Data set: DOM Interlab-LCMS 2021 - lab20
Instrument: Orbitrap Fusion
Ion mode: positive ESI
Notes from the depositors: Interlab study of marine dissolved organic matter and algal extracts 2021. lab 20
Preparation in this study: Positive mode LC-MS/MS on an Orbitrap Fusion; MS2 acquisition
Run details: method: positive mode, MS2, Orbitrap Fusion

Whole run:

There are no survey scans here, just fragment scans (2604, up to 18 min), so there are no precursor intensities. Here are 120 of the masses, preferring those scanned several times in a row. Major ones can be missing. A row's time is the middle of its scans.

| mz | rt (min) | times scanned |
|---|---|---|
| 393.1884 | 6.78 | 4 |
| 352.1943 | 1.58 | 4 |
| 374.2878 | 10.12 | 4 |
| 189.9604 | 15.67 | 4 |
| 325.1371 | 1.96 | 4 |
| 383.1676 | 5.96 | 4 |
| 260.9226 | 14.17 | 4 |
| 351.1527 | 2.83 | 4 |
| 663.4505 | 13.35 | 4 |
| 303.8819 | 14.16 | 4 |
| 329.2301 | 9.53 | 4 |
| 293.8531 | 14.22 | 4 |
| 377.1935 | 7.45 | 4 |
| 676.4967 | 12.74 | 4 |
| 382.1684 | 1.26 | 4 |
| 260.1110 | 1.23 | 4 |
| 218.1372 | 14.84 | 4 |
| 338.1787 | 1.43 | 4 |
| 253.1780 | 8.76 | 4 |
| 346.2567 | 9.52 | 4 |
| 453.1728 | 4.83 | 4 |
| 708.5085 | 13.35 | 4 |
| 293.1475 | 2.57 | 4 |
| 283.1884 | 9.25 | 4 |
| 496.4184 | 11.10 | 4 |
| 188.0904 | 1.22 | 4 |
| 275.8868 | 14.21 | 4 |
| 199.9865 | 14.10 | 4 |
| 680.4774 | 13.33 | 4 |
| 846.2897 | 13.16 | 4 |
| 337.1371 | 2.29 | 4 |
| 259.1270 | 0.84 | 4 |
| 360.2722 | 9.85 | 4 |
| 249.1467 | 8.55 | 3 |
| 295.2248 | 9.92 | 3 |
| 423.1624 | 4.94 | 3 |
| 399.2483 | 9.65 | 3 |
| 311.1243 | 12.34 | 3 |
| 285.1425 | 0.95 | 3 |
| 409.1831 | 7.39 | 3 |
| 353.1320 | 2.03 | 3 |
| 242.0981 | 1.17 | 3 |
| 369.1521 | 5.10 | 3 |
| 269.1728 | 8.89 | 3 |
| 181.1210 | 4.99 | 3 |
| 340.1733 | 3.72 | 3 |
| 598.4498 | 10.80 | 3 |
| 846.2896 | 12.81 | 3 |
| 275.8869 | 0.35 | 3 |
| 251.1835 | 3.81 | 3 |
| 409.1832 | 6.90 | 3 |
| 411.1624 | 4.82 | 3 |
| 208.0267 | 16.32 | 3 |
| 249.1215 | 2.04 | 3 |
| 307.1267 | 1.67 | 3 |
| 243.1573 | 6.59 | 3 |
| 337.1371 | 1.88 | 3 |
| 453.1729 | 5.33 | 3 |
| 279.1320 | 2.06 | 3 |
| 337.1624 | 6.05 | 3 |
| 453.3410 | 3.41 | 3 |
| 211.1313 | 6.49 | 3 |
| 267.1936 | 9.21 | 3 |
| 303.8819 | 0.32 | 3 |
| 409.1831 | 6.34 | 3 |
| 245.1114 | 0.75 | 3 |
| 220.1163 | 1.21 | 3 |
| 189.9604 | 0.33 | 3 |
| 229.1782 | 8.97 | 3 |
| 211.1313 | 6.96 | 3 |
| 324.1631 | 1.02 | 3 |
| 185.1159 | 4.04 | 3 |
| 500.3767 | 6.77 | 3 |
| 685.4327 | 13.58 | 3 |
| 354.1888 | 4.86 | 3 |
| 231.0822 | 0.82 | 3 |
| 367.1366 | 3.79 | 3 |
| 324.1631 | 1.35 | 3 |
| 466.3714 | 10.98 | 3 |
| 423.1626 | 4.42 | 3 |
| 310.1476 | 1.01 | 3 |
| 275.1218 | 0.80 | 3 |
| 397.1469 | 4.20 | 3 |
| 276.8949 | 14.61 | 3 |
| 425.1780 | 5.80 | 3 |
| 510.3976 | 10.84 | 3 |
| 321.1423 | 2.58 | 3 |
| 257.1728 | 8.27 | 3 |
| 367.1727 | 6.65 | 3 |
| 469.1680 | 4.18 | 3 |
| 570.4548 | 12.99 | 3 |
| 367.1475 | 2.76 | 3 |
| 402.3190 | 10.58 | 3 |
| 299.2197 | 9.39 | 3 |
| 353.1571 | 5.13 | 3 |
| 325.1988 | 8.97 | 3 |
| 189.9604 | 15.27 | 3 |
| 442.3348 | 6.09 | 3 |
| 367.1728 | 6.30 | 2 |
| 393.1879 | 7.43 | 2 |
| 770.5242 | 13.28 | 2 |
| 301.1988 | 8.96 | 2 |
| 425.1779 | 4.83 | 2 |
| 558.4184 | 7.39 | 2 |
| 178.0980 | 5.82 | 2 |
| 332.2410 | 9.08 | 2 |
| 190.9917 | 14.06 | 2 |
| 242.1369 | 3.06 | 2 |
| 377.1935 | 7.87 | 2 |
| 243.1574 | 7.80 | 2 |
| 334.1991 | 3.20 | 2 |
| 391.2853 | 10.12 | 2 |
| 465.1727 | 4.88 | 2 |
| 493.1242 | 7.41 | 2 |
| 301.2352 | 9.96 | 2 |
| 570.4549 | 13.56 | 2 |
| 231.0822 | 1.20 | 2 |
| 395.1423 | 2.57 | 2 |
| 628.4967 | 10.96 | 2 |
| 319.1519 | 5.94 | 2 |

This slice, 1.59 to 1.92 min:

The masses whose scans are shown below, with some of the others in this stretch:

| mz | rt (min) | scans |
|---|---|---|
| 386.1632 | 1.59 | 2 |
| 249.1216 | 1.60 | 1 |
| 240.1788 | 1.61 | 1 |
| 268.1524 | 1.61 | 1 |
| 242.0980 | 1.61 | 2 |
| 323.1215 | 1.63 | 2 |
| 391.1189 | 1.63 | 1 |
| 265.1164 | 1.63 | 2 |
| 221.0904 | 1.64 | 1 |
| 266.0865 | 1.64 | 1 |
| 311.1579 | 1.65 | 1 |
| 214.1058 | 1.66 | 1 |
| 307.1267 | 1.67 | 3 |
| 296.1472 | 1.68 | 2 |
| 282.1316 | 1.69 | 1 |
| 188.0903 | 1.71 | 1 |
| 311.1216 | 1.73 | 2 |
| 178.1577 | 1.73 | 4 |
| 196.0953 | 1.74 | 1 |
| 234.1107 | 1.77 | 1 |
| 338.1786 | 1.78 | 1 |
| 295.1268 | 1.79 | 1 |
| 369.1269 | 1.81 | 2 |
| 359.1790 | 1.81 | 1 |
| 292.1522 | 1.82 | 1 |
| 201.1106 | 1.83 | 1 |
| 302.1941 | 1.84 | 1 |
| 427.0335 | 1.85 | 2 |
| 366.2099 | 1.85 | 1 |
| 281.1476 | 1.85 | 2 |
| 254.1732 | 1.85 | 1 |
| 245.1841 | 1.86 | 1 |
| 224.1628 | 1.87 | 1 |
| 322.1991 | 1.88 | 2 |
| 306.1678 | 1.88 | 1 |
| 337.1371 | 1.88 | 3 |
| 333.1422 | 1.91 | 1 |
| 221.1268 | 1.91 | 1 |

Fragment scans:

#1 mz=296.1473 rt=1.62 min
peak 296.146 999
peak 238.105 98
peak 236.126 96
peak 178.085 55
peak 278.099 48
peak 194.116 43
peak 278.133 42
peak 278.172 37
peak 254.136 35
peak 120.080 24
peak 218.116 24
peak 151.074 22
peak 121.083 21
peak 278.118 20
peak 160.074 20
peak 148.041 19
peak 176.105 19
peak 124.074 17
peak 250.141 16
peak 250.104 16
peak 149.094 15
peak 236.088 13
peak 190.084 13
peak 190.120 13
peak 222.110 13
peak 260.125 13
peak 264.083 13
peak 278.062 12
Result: The ion is C15H22NO5+.
Fragment ions: 296.146 C15H22NO5+ precursor | 260.125 C15H18NO3+ (2 H2O lost) | 254.136 C13H20NO4+ (C2H2O lost) | 250.141 C14H20NO3+ (CH2O2 lost) | 250.104 C13H16NO4+ (C2H6O lost) | 238.105 C12H16NO4+ (C3H6O lost) | 236.126 C13H18NO3+ (C2H4O2 lost) | 222.110 C12H16NO3+ (C3H6O2 lost) | 218.116 C13H16NO2+ (C2H6O3 lost) | 194.116 C11H16NO2+ (C4H6O3 lost) | 190.120 C12H16NO+ (C3H6O4 lost) | 190.084 C11H12NO2+ (C4H10O3 lost) | 178.085 C10H12NO2+ (C5H10O3 lost) | 176.105 C11H14NO+ (C4H8O4 lost) | 160.074 C10H10NO+ (C5H12O4 lost) | 151.074 C9H11O2+ (C6H11NO3 lost) | 149.094 C10H13O+ (C5H9NO4 lost) | 124.074 C7H10NO+ (C8H12O4 lost) | 120.080 C8H10N+ (C7H12O5 lost)

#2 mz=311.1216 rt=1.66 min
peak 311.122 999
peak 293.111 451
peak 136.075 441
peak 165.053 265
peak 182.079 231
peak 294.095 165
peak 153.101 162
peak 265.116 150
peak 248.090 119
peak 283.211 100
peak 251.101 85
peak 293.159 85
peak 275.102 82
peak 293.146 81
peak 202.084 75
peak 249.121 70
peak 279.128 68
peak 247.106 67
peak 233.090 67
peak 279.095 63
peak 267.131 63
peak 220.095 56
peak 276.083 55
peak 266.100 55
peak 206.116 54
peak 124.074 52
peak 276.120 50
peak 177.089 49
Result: Tentatively NC(=O)CCC(NC(Cc1ccc(O)cc1)C(=O)O)C(=O)O or a related isomer (C14H18N2O6, [M+H]+). Class: Carboxylic acids and derivatives.
Fragment ions: 311.122 C14H19N2O6+ precursor | 294.095 C14H16NO6+ (NH3 lost) | 293.111 C14H17N2O5+ (H2O lost) | 279.095 C13H15N2O5+ (CH4O lost) | 276.083 C14H14NO5+ (H2O + NH3 lost) | 267.131 C13H19N2O4+ (CO2 lost) | 266.100 C13H16NO5+ (CH3NO lost) | 265.116 C13H17N2O4+ (CH2O2 lost) | 251.101 C12H15N2O4+ (C2H4O2 lost) | 249.121 C13H17N2O3+ (CH2O3 lost) | 248.090 C13H14NO4+ (CH5NO2 lost) | 247.106 C13H15N2O3+ (CH2O2 + H2O lost) | 233.090 C12H13N2O3+ (C2H6O3 lost) | 220.095 C12H14NO3+ (C2H5NO3 lost) | 206.116 C12H16NO2+ (C2H3NO4 lost) | 202.084 C12H12NO2+ (C2H7NO4 lost) | 182.079 C9H12NO3+ (C5H7NO3 lost) | 177.089 C11H13O2+ (C3H6N2O4 lost) | 165.053 C9H9O3+ (C5H10N2O3 lost) | 153.101 C8H13N2O+ (C6H6O5 lost) | 136.075 C8H10NO+ (C6H9NO5 lost) | 124.074 C7H10NO+ (C7H9NO5 lost)
Structure candidates for C14H18N2O6 [M+H]+, most likely first: NC(=O)CCC(NC(Cc1ccc(O)cc1)C(=O)O)C(=O)O 0.16 | other 0.84

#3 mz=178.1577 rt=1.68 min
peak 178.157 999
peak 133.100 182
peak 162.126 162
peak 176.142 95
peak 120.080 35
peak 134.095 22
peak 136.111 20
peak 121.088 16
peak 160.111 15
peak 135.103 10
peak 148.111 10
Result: C12H20N+; most likely C12H19N as [M+H]+. No structure assigned. Class: Benzene and substituted derivatives.
Fragment ions: 178.157 C12H20N+ precursor | 162.126 C11H16N+ (CH4 lost) | 148.111 C10H14N+ (C2H6 lost) | 136.111 C9H14N+ (C3H6 lost) | 134.095 C9H12N+ (C3H8 lost) | 133.100 C10H13+ (C2H7N lost) | 120.080 C8H10N+ (C4H10 lost)
Structure candidates for C12H19N [M+H]+, most likely first: 2,6-Diisopropylaniline, CC(C)c1cccc(C(C)C)c1N 0.31 | other 0.69

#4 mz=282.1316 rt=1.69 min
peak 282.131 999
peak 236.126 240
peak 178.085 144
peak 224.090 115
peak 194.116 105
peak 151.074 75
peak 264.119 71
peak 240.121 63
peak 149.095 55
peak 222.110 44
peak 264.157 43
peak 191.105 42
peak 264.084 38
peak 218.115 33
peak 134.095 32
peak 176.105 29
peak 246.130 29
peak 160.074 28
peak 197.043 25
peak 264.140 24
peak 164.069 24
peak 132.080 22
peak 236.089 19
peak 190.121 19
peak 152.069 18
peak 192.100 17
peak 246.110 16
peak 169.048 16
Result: C14H20NO5+; most likely C14H19NO5 as [M+H]+. No structure assigned.
Fragment ions: 282.131 C14H20NO5+ precursor | 246.110 C14H16NO3+ (2 H2O lost) | 240.121 C12H18NO4+ (C2H2O lost) | 236.126 C13H18NO3+ (CH2O2 lost) | 236.089 C12H14NO4+ (C2H6O lost) | 224.090 C11H14NO4+ (C3H6O lost) | 222.110 C12H16NO3+ (C2H4O2 lost) | 218.115 C13H16NO2+ (CH2O2 + H2O lost) | 197.043 C9H9O5+ (C5H11N lost) | 194.116 C11H16NO2+ (C3H4O3 lost) | 192.100 C11H14NO2+ (C3H6O3 lost) | 191.105 C12H15O2+ (C2H5NO3 lost) | 190.121 C12H16NO+ (C2H4O4 lost) | 178.085 C10H12NO2+ (C4H8O3 lost) | 176.105 C11H14NO+ (C3H6O4 lost) | 169.048 C8H9O4+ (C6H11NO lost) | 164.069 C9H10NO2+ (C5H10O3 lost) | 160.074 C10H10NO+ (C4H10O4 lost) | 152.069 C8H10NO2+ (C6H10O3 lost) | 151.074 C9H11O2+ (C5H9NO3 lost) | 149.095 C10H13O+ (C4H7NO4 lost) | 134.095 C9H12N+ (C5H8O5 lost) | 132.080 C9H10N+ (C5H10O5 lost)
Structure candidates for C14H19NO5 [M+H]+, most likely first: CC(=O)C=CC=C(C)C1CNC(C(=O)O)C1CC(=O)O (in silico) 0.22 | other 0.78

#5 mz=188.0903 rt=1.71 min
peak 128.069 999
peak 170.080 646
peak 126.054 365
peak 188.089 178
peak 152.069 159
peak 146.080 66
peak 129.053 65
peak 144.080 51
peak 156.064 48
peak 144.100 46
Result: C8H14NO4+; most likely C8H13NO4 as [M+H]+. No structure assigned.
Fragment ions: 188.089 C8H14NO4+ precursor | 170.080 C8H12NO3+ (H2O lost) | 156.064 C7H10NO3+ (CH4O lost) | 152.069 C8H10NO2+ (2 H2O lost) | 146.080 C6H12NO3+ (C2H2O lost) | 144.100 C7H14NO2+ (CO2 lost) | 129.053 C6H9O3+ (C2H5NO lost) | 128.069 C6H10NO2+ (C2H4O2 lost) | 126.054 C6H8NO2+ (C2H6O2 lost)

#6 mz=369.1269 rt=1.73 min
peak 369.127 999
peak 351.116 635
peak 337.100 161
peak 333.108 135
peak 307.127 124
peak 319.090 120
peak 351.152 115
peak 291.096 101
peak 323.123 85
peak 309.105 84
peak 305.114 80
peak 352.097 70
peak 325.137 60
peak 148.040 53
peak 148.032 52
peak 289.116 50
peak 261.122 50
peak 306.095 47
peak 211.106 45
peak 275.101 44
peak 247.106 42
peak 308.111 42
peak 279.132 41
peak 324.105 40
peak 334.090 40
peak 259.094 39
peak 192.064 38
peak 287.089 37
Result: C16H21N2O8+; most likely C16H20N2O8 as [M+H]+. No structure assigned.
Fragment ions: 369.127 C16H21N2O8+ precursor | 351.116 C16H19N2O7+ (H2O lost) | 337.100 C15H17N2O7+ (CH4O lost) | 334.090 C16H16NO7+ (H2O + NH3 lost) | 325.137 C15H21N2O6+ (CO2 lost) | 324.105 C15H18NO7+ (CH3NO lost) | 319.090 C15H15N2O6+ | 309.105 C14H17N2O6+ (C2H4O2 lost) | 308.111 C15H18NO6+ (CH3NO2 lost) | 307.127 C15H19N2O5+ (CH2O3 lost) | 306.095 C15H16NO6+ (CH5NO2 lost) | 289.116 C15H17N2O4+ (CH4O4 lost) | 279.132 C14H19N2O4+ (C2H2O4 lost) | 275.101 C14H15N2O4+ (C2H6O4 lost) | 261.122 C14H17N2O3+ (C2H4O5 lost) | 259.094 C15H15O4+ (CH6N2O4 lost) | 247.106 C13H15N2O3+ (C3H6O5 lost) | 211.106 C10H15N2O3+ (C6H6O5 lost) | 192.064 C10H10NO3+ (C6H11NO5 lost)

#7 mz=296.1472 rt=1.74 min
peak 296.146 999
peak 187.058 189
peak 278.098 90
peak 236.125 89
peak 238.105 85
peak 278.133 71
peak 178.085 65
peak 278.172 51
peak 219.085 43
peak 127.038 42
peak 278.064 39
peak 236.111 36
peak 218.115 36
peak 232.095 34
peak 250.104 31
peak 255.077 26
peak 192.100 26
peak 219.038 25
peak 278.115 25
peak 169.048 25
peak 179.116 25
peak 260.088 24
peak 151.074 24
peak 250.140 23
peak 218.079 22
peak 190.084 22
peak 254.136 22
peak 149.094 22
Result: C15H22NO5+; most likely C15H21NO5 as [M+H]+. No structure assigned.
Fragment ions: 296.146 C15H22NO5+ precursor | 254.136 C13H20NO4+ (C2H2O lost) | 238.105 C12H16NO4+ (C3H6O lost) | 236.125 C13H18NO3+ (C2H4O2 lost) | 232.095 C13H14NO3+ | 218.115 C13H16NO2+ (C2H6O3 lost) | 218.079 C12H12NO3+ | 192.100 C11H14NO2+ (C4H8O3 lost) | 190.084 C11H12NO2+ (C4H10O3 lost) | 187.058 C8H11O5+ (C7H11N lost) | 178.085 C10H12NO2+ (C5H10O3 lost) | 169.048 C8H9O4+ (C7H13NO lost) | 151.074 C9H11O2+ (C6H11NO3 lost) | 149.094 C10H13O+ (C5H9NO4 lost) | 127.038 C6H7O3+ (C9H15NO2 lost)

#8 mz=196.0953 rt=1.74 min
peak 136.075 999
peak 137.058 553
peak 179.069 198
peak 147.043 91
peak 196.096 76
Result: [M+H]+ of Tyrosine methyl ester (C10H13NO3); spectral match. COC(=O)C(N)Cc1ccc(O)cc1. (Organic acids and derivatives > Carboxylic acids and derivatives).
Fragment ions: 196.096 C10H14NO3+ precursor | 179.069 C10H11O3+ (NH3 lost) | 147.043 C9H7O2+ | 137.058 C8H9O2+ (C2H5NO lost) | 136.075 C8H10NO+ tyrosine immonium

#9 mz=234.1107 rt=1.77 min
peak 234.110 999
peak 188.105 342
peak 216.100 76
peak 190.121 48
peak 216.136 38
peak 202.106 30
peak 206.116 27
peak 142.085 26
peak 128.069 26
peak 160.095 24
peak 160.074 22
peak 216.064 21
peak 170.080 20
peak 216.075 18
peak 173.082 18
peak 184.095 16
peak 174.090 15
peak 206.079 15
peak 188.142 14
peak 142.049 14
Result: The ion is C13H16NO3+.
Fragment ions: 234.110 C13H16NO3+ precursor | 216.100 C13H14NO2+ (H2O lost) | 206.116 C12H16NO2+ (CO lost) | 206.079 C11H12NO3+ (C2H4 lost) | 190.121 C12H16NO+ (CO2 lost) | 188.105 C12H14NO+ (CH2O2 lost) | 184.095 C9H14NO3+ (C4H2 lost) | 174.090 C11H12NO+ (C2H4O2 lost) | 170.080 C8H12NO3+ (C5H4 lost) | 160.074 C10H10NO+ (C3H6O2 lost) | 142.085 C7H12NO2+ (C6H4O lost) | 142.049 C6H8NO3+ (C7H8 lost) | 128.069 C6H10NO2+ (C7H6O lost)

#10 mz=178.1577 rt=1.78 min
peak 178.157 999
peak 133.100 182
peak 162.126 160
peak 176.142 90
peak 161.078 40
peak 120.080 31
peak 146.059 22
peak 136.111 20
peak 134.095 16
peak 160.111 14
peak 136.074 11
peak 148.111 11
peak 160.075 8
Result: C12H20N+; most likely C12H19N as [M+H]+. No structure assigned. Class: Benzene and substituted derivatives.
Fragment ions: 178.157 C12H20N+ precursor | 162.126 C11H16N+ (CH4 lost) | 148.111 C10H14N+ (C2H6 lost) | 136.111 C9H14N+ (C3H6 lost) | 134.095 C9H12N+ (C3H8 lost) | 133.100 C10H13+ (C2H7N lost) | 120.080 C8H10N+ (C4H10 lost)
Structure candidates for C12H19N [M+H]+, most likely first: 2,6-Diisopropylaniline, CC(C)c1cccc(C(C)C)c1N 0.30 | other 0.70

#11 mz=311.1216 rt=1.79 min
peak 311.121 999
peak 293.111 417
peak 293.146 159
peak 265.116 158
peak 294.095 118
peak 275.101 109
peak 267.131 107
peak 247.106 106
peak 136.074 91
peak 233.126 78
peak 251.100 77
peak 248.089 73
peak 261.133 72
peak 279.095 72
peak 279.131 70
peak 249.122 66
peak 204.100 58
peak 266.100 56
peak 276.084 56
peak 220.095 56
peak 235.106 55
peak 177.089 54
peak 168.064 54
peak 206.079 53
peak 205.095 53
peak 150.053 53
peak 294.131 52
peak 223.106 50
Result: C14H19N2O6+; most likely C14H18N2O6 as [M+H]+. No structure assigned.
Fragment ions: 311.121 C14H19N2O6+ precursor | 294.095 C14H16NO6+ (NH3 lost) | 293.111 C14H17N2O5+ (H2O lost) | 279.095 C13H15N2O5+ (CH4O lost) | 276.084 C14H14NO5+ (H2O + NH3 lost) | 275.101 C14H15N2O4+ (2 H2O lost) | 267.131 C13H19N2O4+ (CO2 lost) | 266.100 C13H16NO5+ (CH3NO lost) | 265.116 C13H17N2O4+ (CH2O2 lost) | 251.100 C12H15N2O4+ (C2H4O2 lost) | 249.122 C13H17N2O3+ (CH2O3 lost) | 248.089 C13H14NO4+ (CH5NO2 lost) | 247.106 C13H15N2O3+ (CH2O2 + H2O lost) | 235.106 C12H15N2O3+ (C2H4O3 lost) | 233.126 C13H17N2O2+ (CH2O4 lost) | 223.106 C11H15N2O3+ (C3H4O3 lost) | 220.095 C12H14NO3+ (C2H5NO3 lost) | 206.079 C11H12NO3+ (C3H7NO3 lost) | 205.095 C11H13N2O2+ (C3H6O4 lost) | 204.100 C12H14NO2+ (C2H5NO4 lost) | 177.089 C11H13O2+ (C3H6N2O4 lost) | 168.064 C8H10NO3+ (C6H9NO3 lost) | 150.053 C8H8NO2+ (C6H11NO4 lost) | 136.074 C8H10NO+ (C6H9NO5 lost)
Structure candidates for C14H18N2O6 [M+H]+, most likely first: NC(=O)CCC(NC(Cc1ccc(O)cc1)C(=O)O)C(=O)O 0.50 | Glutamyltyrosine, NC(CCC(=O)NC(Cc1ccc(O)cc1)C(=O)O)C(=O)O 0.07 | O=C(O)CCCCN=CC=C1C=C(C(=O)O)NC(C(=O)O)C1 0.03 | other 0.40

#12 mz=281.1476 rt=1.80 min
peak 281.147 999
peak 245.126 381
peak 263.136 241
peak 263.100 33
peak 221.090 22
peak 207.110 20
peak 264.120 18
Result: The ion is C14H21N2O4+.
Fragment ions: 281.147 C14H21N2O4+ precursor | 264.120 C14H18NO4+ (NH3 lost) | 263.136 C14H19N2O3+ (H2O lost) | 245.126 C14H17N2O2+ (2 H2O lost) | 221.090 C11H13N2O3+ (C3H8O lost) | 207.110 C11H15N2O2+ (C3H6O2 lost)
Structure candidates for C14H20N2O4 [M+H]+, most likely first: NCCCC(NC(Cc1ccccc1)C(=O)O)C(=O)O 0.16 | 2,5-bis(propylamino)terephthalic acid, CCCNc1cc(C(=O)O)c(NCCC)cc1C(=O)O 0.09 | other 0.75

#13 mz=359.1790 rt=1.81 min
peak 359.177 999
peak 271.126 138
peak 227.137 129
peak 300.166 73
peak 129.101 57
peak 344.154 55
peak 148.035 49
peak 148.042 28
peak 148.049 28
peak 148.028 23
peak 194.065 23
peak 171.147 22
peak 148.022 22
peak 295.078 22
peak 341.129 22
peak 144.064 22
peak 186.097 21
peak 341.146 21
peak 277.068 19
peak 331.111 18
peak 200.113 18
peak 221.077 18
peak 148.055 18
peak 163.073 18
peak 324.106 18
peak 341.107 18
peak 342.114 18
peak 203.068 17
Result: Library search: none. Formula candidates: C16H27N2O7+ 0.79. If right, neutral C16H26N2O7, [M+H]+. If C16H27N2O7+: assigned ions: 271.126 C12H19N2O5+, 227.137 C11H19N2O3+, 194.065 C6H12NO6+, 171.147 C9H19N2O+, 163.073 C10H11O2+, 144.064 C6H10NO3+, 129.101 C6H13N2O+. Neutral losses: C5H8O4 to 227.137.

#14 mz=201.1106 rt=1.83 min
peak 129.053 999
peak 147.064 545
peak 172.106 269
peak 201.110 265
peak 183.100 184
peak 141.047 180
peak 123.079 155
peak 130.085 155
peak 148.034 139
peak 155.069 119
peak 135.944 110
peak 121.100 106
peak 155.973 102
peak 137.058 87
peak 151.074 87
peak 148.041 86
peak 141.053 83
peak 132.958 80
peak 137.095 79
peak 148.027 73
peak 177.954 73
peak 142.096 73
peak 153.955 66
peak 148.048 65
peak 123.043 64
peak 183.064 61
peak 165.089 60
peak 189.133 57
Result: The ion is C10H17O4+.
Fragment ions: 201.110 C10H17O4+ precursor | 183.100 C10H15O3+ (H2O lost) | 165.089 C10H13O2+ (2 H2O lost) | 155.069 C8H11O3+ (C2H6O lost) | 151.074 C9H11O2+ | 147.064 C6H11O4+ (C4H6 lost) | 141.053 C7H9O3+ (C3H8O lost) | 137.095 C9H13O+ (CH2O2 + H2O lost) | 137.058 C8H9O2+ | 129.053 C6H9O3+ (C4H8O lost) | 123.079 C8H11O+ (C2H6O3 lost) | 123.043 C7H7O2+ | 121.100 C9H13+ (CH4O4 lost)

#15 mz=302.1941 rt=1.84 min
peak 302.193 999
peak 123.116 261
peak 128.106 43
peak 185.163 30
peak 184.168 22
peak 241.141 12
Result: C15H28NO5+; most likely C15H27NO5 as [M+H]+. No structure assigned.
Fragment ions: 302.193 C15H28NO5+ precursor | 241.141 C13H21O4+ (C2H7NO lost) | 184.168 C11H22NO+ (C4H6O4 lost) | 128.106 C7H14NO+ (C8H14O4 lost) | 123.116 C9H15+ (C6H13NO5 lost)
Structure candidates for C15H27NO5 [M+H]+, most likely first: CC1(C)CC(OC(=O)CCC(=O)O)CC(C)(C)N1CCO 0.10 | other 0.90

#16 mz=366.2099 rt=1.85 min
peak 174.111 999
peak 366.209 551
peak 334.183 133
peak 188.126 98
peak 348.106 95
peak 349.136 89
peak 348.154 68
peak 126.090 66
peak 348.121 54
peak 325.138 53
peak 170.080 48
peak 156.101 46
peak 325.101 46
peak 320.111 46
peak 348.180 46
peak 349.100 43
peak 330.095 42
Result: C16H32NO8+; most likely C16H31NO8 as [M+H]+. No structure assigned.
Fragment ions: 366.209 C16H32NO8+ precursor | 334.183 C15H28NO7+ (CH4O lost) | 188.126 C9H18NO3+ (C7H14O5 lost) | 174.111 C8H16NO3+ (C8H16O5 lost) | 170.080 C8H12NO3+ | 156.101 C8H14NO2+ | 126.090 C7H12NO+

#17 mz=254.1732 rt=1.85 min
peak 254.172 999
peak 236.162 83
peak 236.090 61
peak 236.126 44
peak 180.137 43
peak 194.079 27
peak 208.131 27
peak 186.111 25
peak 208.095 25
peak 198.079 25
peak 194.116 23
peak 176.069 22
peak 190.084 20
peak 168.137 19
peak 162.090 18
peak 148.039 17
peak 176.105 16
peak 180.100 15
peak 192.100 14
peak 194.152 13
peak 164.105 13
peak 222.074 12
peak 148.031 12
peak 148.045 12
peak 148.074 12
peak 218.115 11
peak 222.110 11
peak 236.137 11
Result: Best ion formula, uncertain: C14H24NO3+. A better scan would help confirm this.
Fragment ions: 254.172 C14H24NO3+ precursor | 236.162 C14H22NO2+ (H2O lost) | 208.131 C12H18NO2+ (C2H6O lost) | 194.152 C12H20NO+ (C2H4O2 lost) | 194.116 C11H16NO2+ (C3H8O lost) | 192.100 C11H14NO2+ | 186.111 C9H16NO3+ (C5H8 lost) | 180.137 C11H18NO+ (C3H6O2 lost) | 180.100 C10H14NO2+ (C4H10O lost) | 176.105 C11H14NO+ | 168.137 C10H18NO+ (C4H6O2 lost) | 164.105 C10H14NO+ (C4H10O2 lost)

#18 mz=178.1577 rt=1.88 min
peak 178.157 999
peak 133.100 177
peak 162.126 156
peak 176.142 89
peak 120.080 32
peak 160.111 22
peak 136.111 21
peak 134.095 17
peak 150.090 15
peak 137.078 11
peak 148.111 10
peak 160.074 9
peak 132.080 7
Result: C12H20N+; most likely C12H19N as [M+H]+. No structure assigned. Class: Benzene and substituted derivatives.
Fragment ions: 178.157 C12H20N+ precursor | 162.126 C11H16N+ (CH4 lost) | 148.111 C10H14N+ (C2H6 lost) | 136.111 C9H14N+ (C3H6 lost) | 134.095 C9H12N+ (C3H8 lost) | 133.100 C10H13+ (C2H7N lost) | 120.080 C8H10N+ (C4H10 lost)
Structure candidates for C12H19N [M+H]+, most likely first: 2,6-Diisopropylaniline, CC(C)c1cccc(C(C)C)c1N 0.31 | other 0.69

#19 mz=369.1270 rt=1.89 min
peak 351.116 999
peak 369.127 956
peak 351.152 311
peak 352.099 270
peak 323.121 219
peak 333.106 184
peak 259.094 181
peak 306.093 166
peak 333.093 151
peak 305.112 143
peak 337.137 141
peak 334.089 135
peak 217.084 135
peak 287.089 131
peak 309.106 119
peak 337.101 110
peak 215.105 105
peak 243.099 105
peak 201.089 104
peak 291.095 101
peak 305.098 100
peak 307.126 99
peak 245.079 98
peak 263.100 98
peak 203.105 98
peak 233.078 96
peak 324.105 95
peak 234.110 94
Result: C16H21N2O8+; most likely C16H20N2O8 as [M+H]+. No structure assigned. A better scan would help confirm this.
Fragment ions: 369.127 C16H21N2O8+ precursor | 352.099 C16H18NO8+ (NH3 lost) | 351.116 C16H19N2O7+ (H2O lost) | 337.101 C15H17N2O7+ (CH4O lost) | 334.089 C16H16NO7+ (H2O + NH3 lost) | 324.105 C15H18NO7+ (CH3NO lost) | 323.121 C15H19N2O6+ (CH2O2 lost) | 309.106 C14H17N2O6+ (C2H4O2 lost) | 307.126 C15H19N2O5+ (CH2O3 lost) | 291.095 C14H15N2O5+ (C2H6O3 lost) | 263.100 C13H15N2O4+ (C3H6O4 lost) | 259.094 C15H15O4+ (CH6N2O4 lost) | 245.079 C14H13O4+ (C2H8N2O4 lost) | 243.099 C15H15O3+ (CH6N2O5 lost) | 234.110 C13H16NO3+ (C3H5NO5 lost) | 233.078 C13H13O4+ (C3H8N2O4 lost) | 217.084 C13H13O3+ (C3H8N2O5 lost) | 215.105 C14H15O2+ (C2H6N2O6 lost) | 203.105 C13H15O2+ (C3H6N2O6 lost) | 201.089 C13H13O2+ (C3H8N2O6 lost)

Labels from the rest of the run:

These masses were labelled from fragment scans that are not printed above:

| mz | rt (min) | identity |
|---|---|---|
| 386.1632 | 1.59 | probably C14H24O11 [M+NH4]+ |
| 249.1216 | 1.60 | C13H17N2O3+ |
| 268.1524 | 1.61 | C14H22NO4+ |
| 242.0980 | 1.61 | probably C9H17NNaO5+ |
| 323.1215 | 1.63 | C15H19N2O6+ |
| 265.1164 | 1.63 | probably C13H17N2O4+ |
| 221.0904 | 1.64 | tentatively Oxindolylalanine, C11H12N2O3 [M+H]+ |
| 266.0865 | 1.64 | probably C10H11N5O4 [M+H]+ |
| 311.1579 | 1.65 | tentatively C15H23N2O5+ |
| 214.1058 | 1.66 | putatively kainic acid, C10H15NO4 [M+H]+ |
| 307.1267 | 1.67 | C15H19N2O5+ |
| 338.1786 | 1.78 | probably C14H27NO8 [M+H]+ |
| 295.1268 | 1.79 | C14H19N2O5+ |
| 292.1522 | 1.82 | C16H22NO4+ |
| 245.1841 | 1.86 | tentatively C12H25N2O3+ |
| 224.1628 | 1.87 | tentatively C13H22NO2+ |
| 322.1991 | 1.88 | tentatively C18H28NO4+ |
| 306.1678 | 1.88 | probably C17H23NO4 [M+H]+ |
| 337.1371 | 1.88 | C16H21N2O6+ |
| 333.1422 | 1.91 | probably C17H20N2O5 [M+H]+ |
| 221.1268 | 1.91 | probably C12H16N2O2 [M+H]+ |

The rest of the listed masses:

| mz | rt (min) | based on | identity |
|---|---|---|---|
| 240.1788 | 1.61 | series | likely a PEG-type polymer or detergent, in a series with steps of C2H4O |
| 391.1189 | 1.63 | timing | probably [M+Na]+ of the molecule that gives 386.1632 (C14H24O11) |
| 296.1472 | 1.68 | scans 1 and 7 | probably C15H21NO5 [M+H]+ |
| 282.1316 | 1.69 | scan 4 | probably C14H19NO5 [M+H]+ |
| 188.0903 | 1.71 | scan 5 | probably C8H13NO4 [M+H]+ |
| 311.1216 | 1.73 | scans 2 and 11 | tentatively NC(=O)CCC(NC(Cc1ccc(O)cc1)C(=O)O)C(=O)O or an isomer, C14H18N2O6 [M+H]+ |
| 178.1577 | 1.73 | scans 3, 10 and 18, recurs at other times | probably C12H19N [M+H]+ (perhaps background, or a peak's tail) |
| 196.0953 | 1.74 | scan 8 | putatively Tyrosine methyl ester, C10H13NO3 [M+H]+ |
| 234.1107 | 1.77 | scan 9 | C13H16NO3+ |
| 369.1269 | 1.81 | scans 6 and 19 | probably C16H20N2O8 [M+H]+ |
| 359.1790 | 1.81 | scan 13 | not assigned |
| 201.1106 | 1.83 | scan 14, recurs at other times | C10H17O4+ (perhaps background, or a peak's tail) |
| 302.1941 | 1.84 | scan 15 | probably C15H27NO5 [M+H]+ |
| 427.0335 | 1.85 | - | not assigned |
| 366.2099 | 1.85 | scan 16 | probably C16H31NO8 [M+H]+ |
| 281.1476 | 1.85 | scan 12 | C14H21N2O4+ |
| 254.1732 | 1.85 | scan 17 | tentatively C14H24NO3+ |

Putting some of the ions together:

- At 1.59 min, 2 masses probably come from one molecule, C14H24O11: 386.1632 [M+NH4]+ and 391.1189 [M+Na]+.